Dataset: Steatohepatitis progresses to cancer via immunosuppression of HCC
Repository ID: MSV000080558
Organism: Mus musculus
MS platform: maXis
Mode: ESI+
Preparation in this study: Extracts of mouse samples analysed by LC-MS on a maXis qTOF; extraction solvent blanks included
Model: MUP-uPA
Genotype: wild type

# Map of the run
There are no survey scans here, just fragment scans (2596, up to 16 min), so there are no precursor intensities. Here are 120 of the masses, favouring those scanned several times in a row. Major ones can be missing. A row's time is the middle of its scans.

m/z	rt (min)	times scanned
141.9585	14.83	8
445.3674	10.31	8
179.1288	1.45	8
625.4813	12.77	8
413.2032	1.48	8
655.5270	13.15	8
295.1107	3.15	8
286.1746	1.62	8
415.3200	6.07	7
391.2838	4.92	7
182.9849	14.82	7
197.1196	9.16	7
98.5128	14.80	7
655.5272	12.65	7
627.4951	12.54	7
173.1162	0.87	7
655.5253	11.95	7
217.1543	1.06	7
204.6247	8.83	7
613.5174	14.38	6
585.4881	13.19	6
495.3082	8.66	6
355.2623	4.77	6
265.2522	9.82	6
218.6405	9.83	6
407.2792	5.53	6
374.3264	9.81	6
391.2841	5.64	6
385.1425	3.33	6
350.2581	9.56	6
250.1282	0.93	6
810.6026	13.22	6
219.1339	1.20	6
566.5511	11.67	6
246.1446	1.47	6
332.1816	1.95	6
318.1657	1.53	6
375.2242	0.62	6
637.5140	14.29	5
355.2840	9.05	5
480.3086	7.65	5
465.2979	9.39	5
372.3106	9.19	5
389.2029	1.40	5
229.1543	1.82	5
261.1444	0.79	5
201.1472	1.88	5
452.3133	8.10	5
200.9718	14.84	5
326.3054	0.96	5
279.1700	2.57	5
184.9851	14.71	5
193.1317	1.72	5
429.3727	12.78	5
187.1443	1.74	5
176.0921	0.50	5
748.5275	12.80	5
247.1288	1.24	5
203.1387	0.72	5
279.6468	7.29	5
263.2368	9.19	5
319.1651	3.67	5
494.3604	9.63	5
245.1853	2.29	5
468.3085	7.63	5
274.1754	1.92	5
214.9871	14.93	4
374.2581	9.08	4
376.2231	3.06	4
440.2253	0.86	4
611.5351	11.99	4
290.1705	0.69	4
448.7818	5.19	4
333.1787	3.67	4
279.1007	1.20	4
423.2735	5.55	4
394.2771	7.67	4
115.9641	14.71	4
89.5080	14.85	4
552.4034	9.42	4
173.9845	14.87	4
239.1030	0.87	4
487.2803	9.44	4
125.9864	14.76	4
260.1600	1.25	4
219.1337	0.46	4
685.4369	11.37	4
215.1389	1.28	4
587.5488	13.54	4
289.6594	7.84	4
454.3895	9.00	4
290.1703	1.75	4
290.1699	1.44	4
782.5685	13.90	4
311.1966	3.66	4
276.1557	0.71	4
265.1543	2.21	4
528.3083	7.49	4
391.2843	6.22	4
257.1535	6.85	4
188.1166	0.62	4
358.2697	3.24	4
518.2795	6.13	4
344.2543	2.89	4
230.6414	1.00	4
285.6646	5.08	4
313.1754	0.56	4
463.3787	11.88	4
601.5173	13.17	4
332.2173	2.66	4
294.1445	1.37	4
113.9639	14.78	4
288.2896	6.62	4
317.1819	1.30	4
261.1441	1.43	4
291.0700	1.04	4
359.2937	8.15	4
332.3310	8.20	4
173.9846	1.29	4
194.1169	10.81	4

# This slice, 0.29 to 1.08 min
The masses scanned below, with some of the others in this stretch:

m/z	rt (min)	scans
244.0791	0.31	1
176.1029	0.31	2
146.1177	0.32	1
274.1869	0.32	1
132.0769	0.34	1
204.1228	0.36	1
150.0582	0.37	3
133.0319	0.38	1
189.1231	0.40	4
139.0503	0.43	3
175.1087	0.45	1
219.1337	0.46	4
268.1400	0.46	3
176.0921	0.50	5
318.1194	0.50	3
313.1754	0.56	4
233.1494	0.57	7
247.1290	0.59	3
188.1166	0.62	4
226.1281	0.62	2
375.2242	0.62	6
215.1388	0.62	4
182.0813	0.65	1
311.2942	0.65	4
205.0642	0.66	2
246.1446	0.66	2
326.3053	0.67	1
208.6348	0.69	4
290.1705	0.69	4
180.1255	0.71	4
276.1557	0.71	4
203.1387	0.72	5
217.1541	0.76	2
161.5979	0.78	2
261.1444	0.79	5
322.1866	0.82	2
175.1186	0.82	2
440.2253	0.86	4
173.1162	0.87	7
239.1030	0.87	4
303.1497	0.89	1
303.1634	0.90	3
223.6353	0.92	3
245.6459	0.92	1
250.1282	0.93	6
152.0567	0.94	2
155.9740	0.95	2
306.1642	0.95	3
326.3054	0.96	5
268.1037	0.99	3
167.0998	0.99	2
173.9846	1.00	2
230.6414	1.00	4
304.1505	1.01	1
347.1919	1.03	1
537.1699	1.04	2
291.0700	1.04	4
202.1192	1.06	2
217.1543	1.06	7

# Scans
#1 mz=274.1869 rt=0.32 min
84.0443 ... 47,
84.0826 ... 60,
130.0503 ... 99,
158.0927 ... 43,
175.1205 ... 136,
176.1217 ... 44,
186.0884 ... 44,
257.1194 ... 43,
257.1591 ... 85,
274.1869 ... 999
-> By mass alone: 158.0927 C6H12N3O2+.

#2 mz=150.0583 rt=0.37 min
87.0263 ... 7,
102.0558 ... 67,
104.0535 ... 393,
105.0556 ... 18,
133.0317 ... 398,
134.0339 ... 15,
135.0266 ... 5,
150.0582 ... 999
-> Ion formula C5H12NO2S+; adduct and structure open. Estimated probability 1.00. Class: Carboxylic acids and derivatives.
Annotated peaks: 102.0558 C4H8NO2+ loss of CH4S | 104.0535 C4H10NS+ loss of CH2O2 | 133.0317 C5H9O2S+ loss of NH3 | 150.0582 precursor

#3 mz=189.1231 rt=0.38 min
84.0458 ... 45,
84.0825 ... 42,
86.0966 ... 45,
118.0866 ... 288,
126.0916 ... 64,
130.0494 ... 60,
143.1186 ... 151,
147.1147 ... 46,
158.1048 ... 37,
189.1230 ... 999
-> C8H17N2O3+; most likely C8H16N2O3 as [M+H]+. No structure assigned. Estimated probability 0.97. Class: Carboxylic acids and derivatives.
Ranked candidates for C8H16N2O3 [M+H]+: Ala-Val, CC(N)C(=O)NC(C(=O)O)C(C)C, p=0.13 | 2-(3-aminopropanoylamino)-3-methylbutanoic acid, CC(C)C(NC(=O)CCN)C(=O)O, p=0.11 | N-alpha-acetyllysine, CC(=O)NC(CCCCN)C(=O)O, p=0.03 | not listed, p=0.73
Annotated peaks: 86.0966 C5H12N+ | 118.0866 C5H12NO2+ loss of C3H5NO | 126.0916 C7H12NO+ loss of CH5NO2 | 130.0494 C5H8NO3+ loss of C3H9N | 143.1186 C7H15N2O+ loss of CH2O2 | 189.1230 precursor

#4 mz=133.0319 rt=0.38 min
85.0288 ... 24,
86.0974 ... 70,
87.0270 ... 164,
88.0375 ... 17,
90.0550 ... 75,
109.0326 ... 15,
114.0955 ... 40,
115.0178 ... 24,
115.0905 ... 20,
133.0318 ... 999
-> Precursor loses CH2O2 to 87.0270, CH4S to 85.0288. By mass alone: 85.0288 C4H5O2+.

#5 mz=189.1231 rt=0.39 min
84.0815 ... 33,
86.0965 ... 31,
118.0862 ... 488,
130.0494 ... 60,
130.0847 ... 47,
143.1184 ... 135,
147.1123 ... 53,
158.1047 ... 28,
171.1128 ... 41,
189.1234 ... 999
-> C8H17N2O3+; most likely C8H16N2O3 as [M+H]+. No structure assigned. Estimated probability 0.98.
Ranked candidates for C8H16N2O3 [M+H]+: Ala-Val, CC(N)C(=O)NC(C(=O)O)C(C)C, p=0.13 | 2-(3-aminopropanoylamino)-3-methylbutanoic acid, CC(C)C(NC(=O)CCN)C(=O)O, p=0.11 | N-alpha-acetyllysine, CC(=O)NC(CCCCN)C(=O)O, p=0.03 | not listed, p=0.73
Annotated peaks: 84.0815 C5H10N+ | 86.0965 C5H12N+ | 118.0862 C5H12NO2+ loss of C3H5NO | 130.0494 C5H8NO3+ loss of C3H9N | 143.1184 C7H15N2O+ loss of CH2O2 | 147.1123 C6H15N2O2+ loss of C2H2O | 171.1128 C8H15N2O2+ loss of H2O | 189.1234 precursor

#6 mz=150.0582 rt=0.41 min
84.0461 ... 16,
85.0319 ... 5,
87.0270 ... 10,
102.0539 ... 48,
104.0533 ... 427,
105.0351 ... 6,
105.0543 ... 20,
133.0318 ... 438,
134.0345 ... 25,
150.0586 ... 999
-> Ion formula C5H12NO2S+; adduct and structure open. Estimated probability 1.00. Class: Carboxylic acids and derivatives.
Annotated peaks: 104.0533 C4H10NS+ loss of CH2O2 | 133.0318 C5H9O2S+ loss of NH3 | 150.0586 precursor

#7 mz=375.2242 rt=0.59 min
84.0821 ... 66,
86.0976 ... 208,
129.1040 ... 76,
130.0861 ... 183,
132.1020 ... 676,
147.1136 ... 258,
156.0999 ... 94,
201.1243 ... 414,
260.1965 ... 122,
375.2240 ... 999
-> C16H31N4O6+; most likely C16H30N4O6 as [M+H]+. No structure assigned. Estimated probability 0.97. Class: Polypeptides.
Annotated peaks: 130.0861 C6H12NO2+ | 132.1020 C6H14NO2+ | 147.1136 C6H15N2O2+ | 201.1243 C9H17N2O3+ | 260.1965 C12H26N3O3+ | 375.2240 precursor

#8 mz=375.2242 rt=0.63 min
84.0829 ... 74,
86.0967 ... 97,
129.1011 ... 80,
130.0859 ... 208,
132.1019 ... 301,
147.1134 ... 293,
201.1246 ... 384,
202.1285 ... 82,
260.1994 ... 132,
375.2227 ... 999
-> C16H31N4O6+; most likely C16H30N4O6 as [M+H]+. No structure assigned. Estimated probability 0.96. Class: Polypeptides.
Annotated peaks: 86.0967 C5H12N+ | 130.0859 C6H12NO2+ | 132.1019 C6H14NO2+ | 147.1134 C6H15N2O2+ | 201.1246 C9H17N2O3+ | 375.2227 precursor

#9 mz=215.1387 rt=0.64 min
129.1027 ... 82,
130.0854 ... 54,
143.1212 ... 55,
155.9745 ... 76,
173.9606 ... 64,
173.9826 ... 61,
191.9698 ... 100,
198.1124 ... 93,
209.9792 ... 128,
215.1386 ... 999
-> Ion formula probably C10H19N2O3+.

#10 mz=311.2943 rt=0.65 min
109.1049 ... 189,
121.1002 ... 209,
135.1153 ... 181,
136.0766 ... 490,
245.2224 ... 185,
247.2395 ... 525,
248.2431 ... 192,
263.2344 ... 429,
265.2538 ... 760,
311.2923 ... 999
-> Precursor loses C2H6O to 265.2538.

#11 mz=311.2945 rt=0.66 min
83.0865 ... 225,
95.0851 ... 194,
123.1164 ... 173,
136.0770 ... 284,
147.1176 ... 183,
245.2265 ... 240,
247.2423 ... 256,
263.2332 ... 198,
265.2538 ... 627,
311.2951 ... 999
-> Tentatively the lipid FA 18:1 ethyl ester (C20H38O2, [M+H]+).

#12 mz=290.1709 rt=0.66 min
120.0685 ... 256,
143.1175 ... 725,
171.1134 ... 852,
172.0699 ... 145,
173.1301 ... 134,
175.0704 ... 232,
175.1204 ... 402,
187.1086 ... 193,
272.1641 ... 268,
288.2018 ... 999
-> Ion formula probably C12H24N3O5+. Estimated probability 0.57.
Ranked candidates for C12H23N3O5 [M+H]+: Gly-Ile-Thr, CCC(C)C(NC(=O)CN)C(=O)NC(C(=O)O)C(C)O, p=0.07 | Leu-Gly-Thr, CC(C)CC(N)C(=O)NCC(=O)NC(C(=O)O)C(C)O, p=0.05 | Gly-Leu-Thr, CC(C)CC(NC(=O)CN)C(=O)NC(C(=O)O)C(C)O, p=0.04 | not listed, p=0.84
Annotated peaks: 120.0685 C7H8N2+• | 143.1175 C7H15N2O+ | 171.1134 C8H15N2O2+ | 187.1086 C8H15N2O3+

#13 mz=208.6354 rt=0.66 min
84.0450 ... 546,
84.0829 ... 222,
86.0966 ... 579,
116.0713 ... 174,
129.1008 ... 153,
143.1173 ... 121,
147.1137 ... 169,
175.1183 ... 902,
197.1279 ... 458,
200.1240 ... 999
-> Unassigned.

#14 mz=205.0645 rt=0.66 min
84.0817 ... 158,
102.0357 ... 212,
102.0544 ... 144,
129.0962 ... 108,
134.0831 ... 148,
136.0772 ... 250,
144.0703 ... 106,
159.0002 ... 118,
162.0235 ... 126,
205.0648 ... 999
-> Ion formula C7H13N2O3S+; adduct and structure open. A better scan would help confirm this.

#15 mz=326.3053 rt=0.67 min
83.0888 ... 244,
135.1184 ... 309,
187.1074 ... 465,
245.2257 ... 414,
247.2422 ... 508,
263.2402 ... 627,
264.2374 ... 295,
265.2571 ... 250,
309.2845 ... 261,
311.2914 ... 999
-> Ion formula C20H40NO2+; adduct and structure open. Much of the strong signal is not assigned to this ion.

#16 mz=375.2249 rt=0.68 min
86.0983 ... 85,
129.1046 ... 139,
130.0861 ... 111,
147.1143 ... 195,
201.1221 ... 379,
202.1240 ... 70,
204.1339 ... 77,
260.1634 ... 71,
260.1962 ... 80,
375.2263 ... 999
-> Ion formula probably C16H31N4O6+. A better scan would help confirm this.

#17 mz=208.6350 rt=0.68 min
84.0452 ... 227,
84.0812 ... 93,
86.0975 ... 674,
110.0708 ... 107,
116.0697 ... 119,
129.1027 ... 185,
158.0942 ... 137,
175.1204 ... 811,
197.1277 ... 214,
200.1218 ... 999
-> No confident match or formula.

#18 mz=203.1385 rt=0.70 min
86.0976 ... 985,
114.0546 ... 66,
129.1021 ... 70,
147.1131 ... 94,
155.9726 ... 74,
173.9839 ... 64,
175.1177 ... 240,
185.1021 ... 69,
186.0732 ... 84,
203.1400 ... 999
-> Ion formula C9H19N2O3+; adduct and structure open. A better scan would help confirm this.

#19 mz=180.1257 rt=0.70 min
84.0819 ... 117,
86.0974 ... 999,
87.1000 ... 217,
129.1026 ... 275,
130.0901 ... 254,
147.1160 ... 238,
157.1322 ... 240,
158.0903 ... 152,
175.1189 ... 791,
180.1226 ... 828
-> By mass alone: 129.1026 C6H13N2O+.

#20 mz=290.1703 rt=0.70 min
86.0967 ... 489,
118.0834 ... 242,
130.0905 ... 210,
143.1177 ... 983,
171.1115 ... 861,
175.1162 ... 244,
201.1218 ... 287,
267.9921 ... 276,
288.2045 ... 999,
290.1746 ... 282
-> Ion formula probably C12H24N3O5+. A better scan would help confirm this.

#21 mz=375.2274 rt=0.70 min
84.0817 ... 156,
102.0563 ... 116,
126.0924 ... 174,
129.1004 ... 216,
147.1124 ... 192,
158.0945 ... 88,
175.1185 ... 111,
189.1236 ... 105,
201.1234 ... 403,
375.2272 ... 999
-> C21H31N2O4+; most likely C21H30N2O4 as [M+H]+. No structure assigned.

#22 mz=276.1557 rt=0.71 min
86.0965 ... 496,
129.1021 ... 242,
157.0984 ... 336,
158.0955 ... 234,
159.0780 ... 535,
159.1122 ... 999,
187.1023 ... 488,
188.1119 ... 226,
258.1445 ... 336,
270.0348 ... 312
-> Ion formula probably C11H22N3O5+. A better scan would help confirm this.

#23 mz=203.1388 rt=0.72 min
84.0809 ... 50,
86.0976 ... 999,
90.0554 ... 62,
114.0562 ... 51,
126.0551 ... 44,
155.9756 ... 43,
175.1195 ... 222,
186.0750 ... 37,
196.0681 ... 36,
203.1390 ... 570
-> Ion formula C9H19N2O3+; adduct and structure open. A better scan would help confirm this.

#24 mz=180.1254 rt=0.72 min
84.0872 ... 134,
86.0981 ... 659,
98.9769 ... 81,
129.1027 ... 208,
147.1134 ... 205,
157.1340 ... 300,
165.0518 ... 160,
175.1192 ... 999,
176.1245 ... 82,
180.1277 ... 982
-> Ion formula probably C6H19N3OP+. A better scan would help confirm this. Much of the strong signal is not assigned to this ion.

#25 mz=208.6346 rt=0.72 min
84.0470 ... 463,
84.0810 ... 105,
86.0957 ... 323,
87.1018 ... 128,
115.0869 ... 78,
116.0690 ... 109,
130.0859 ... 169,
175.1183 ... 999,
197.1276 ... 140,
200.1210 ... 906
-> No annotation.

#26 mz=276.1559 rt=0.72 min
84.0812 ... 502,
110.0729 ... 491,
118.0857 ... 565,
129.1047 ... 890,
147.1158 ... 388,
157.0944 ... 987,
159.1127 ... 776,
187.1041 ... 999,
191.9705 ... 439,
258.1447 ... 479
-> By mass alone: 84.0812 C5H10N+.

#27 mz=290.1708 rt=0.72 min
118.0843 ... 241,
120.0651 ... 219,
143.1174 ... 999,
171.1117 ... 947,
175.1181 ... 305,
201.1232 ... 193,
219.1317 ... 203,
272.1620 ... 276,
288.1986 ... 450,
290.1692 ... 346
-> Ion formula probably C12H24N3O5+.

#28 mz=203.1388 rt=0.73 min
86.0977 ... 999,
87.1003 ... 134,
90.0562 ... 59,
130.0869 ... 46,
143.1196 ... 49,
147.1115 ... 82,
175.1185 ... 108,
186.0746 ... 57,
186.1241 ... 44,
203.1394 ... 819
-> Ion formula C9H19N2O3+; adduct and structure open. A better scan would help confirm this.

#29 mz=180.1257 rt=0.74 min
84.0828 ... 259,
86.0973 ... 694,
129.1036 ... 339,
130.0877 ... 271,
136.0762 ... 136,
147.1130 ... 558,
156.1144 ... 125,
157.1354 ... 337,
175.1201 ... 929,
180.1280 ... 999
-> By mass alone: 136.0762 C8H10NO+.

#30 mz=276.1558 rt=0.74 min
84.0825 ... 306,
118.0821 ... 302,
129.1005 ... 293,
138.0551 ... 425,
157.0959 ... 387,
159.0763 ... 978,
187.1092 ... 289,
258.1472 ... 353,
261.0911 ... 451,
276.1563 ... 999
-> Ion formula probably C11H22N3O5+. A better scan would help confirm this.

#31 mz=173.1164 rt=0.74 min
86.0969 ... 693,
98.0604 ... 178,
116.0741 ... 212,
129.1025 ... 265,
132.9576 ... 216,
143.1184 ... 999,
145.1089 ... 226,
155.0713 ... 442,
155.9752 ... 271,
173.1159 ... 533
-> By mass alone: 145.1089 C5H13N4O+, 143.1184 C7H15N2O+, 129.1025 C6H13N2O+, 98.0604 C5H8NO+.

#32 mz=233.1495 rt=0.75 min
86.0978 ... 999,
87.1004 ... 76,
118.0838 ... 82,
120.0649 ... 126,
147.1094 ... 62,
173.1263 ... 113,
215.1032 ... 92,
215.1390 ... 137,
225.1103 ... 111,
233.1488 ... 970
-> C10H21N2O4+; most likely C10H20N2O4 as [M+H]+. No structure assigned.

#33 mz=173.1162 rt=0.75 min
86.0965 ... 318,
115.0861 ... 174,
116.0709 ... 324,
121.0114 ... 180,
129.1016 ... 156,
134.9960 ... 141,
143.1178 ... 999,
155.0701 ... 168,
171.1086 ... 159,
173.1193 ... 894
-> By mass alone: 116.0709 C5H10NO2+, 115.0861 C5H11N2O+.

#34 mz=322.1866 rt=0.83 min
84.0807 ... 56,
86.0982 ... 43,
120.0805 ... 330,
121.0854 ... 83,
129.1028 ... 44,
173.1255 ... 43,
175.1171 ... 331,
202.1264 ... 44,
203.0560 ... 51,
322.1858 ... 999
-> By mass alone: 129.1028 C6H13N2O+, 120.0805 C8H10N+, 84.0807 C5H10N+.

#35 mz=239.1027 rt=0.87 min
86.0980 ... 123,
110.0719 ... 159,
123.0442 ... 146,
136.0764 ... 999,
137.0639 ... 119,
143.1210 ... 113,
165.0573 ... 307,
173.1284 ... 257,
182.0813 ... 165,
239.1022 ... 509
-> Ion formula C11H15N2O4+; adduct and structure open. Estimated probability 0.99. Class: Carboxylic acids and derivatives.
Ranked candidates for C11H14N2O4 [M+H]+: Gly-Tyr, NCC(=O)NC(Cc1ccc(O)cc1)C(=O)O, p=0.26 | not listed, p=0.74
Annotated peaks: 123.0442 C7H7O2+ | 136.0764 C8H10NO+ | 182.0813 C9H12NO3+ loss of C2H3NO | 239.1022 precursor

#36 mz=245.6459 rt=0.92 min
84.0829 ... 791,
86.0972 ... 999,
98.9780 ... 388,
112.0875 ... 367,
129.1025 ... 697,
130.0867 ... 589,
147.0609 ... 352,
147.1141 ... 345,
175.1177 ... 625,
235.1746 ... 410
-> Not annotated.

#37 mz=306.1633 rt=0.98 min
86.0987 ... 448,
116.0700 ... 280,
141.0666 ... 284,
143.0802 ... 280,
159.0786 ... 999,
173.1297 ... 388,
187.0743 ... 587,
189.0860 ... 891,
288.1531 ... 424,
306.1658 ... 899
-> Precursor loses H2O to 288.1531.

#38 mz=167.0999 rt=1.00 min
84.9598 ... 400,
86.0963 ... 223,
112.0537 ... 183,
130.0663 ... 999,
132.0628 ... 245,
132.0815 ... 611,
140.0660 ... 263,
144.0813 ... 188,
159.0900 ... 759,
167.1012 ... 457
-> Precursor loses H2O + NH3 to 132.0628.

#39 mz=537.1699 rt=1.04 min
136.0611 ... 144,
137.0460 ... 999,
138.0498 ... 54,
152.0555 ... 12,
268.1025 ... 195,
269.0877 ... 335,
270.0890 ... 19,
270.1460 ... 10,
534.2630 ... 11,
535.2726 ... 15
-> Ion formula C20H25N8O10+; adduct and structure open. Estimated probability 0.91. Class: Purine nucleosides.
Annotated peaks: 137.0460 C5H5N4O+ | 268.1025 C9H18NO8+

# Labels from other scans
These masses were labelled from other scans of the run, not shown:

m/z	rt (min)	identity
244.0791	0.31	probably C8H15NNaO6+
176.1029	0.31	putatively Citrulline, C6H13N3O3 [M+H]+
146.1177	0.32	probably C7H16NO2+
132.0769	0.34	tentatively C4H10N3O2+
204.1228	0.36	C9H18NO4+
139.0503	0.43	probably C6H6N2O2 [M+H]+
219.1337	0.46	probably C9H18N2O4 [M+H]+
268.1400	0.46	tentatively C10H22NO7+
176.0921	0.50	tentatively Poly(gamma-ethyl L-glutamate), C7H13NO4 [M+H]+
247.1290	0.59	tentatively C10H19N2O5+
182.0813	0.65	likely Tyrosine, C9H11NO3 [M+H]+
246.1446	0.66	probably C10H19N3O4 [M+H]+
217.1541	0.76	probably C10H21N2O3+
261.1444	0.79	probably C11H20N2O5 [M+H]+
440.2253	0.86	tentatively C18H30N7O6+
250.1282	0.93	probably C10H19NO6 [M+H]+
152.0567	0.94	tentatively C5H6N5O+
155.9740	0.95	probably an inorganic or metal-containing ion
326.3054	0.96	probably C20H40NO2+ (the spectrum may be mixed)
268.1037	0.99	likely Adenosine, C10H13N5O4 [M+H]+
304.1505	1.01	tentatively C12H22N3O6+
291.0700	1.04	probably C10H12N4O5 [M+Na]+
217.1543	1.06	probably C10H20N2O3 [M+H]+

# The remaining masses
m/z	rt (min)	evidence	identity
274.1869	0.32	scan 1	no label
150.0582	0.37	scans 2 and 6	C5H12NO2S+
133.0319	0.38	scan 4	no label
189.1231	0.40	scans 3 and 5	probably C8H16N2O3 [M+H]+
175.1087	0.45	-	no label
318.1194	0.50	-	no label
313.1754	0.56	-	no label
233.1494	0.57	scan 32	probably C10H20N2O4 [M+H]+
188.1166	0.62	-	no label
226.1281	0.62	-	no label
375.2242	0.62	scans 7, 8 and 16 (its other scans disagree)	probably C16H30N4O6 [M+H]+
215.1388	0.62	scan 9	tentatively C10H19N2O3+
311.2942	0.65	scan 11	tentatively FA 18:1 ethyl ester, C20H38O2 [M+H]+
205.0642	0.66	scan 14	probably C7H13N2O3S+
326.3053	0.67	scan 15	probably C20H40NO2+ (the spectrum may be mixed)
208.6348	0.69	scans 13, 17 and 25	no label
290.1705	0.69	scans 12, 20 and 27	tentatively C12H24N3O5+
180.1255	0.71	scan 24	tentatively C6H19N3OP+ (the spectrum may be mixed)
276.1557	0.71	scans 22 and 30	tentatively C11H22N3O5+
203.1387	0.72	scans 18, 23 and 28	probably C9H19N2O3+
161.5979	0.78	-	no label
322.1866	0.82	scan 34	no label
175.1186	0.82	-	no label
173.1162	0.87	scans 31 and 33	no label
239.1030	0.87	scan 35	C11H15N2O4+
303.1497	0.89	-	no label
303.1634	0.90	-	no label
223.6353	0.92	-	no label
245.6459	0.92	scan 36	no label
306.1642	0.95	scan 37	no label
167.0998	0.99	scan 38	no label
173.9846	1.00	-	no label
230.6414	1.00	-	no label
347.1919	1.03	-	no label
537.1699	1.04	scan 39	C20H25N8O10+
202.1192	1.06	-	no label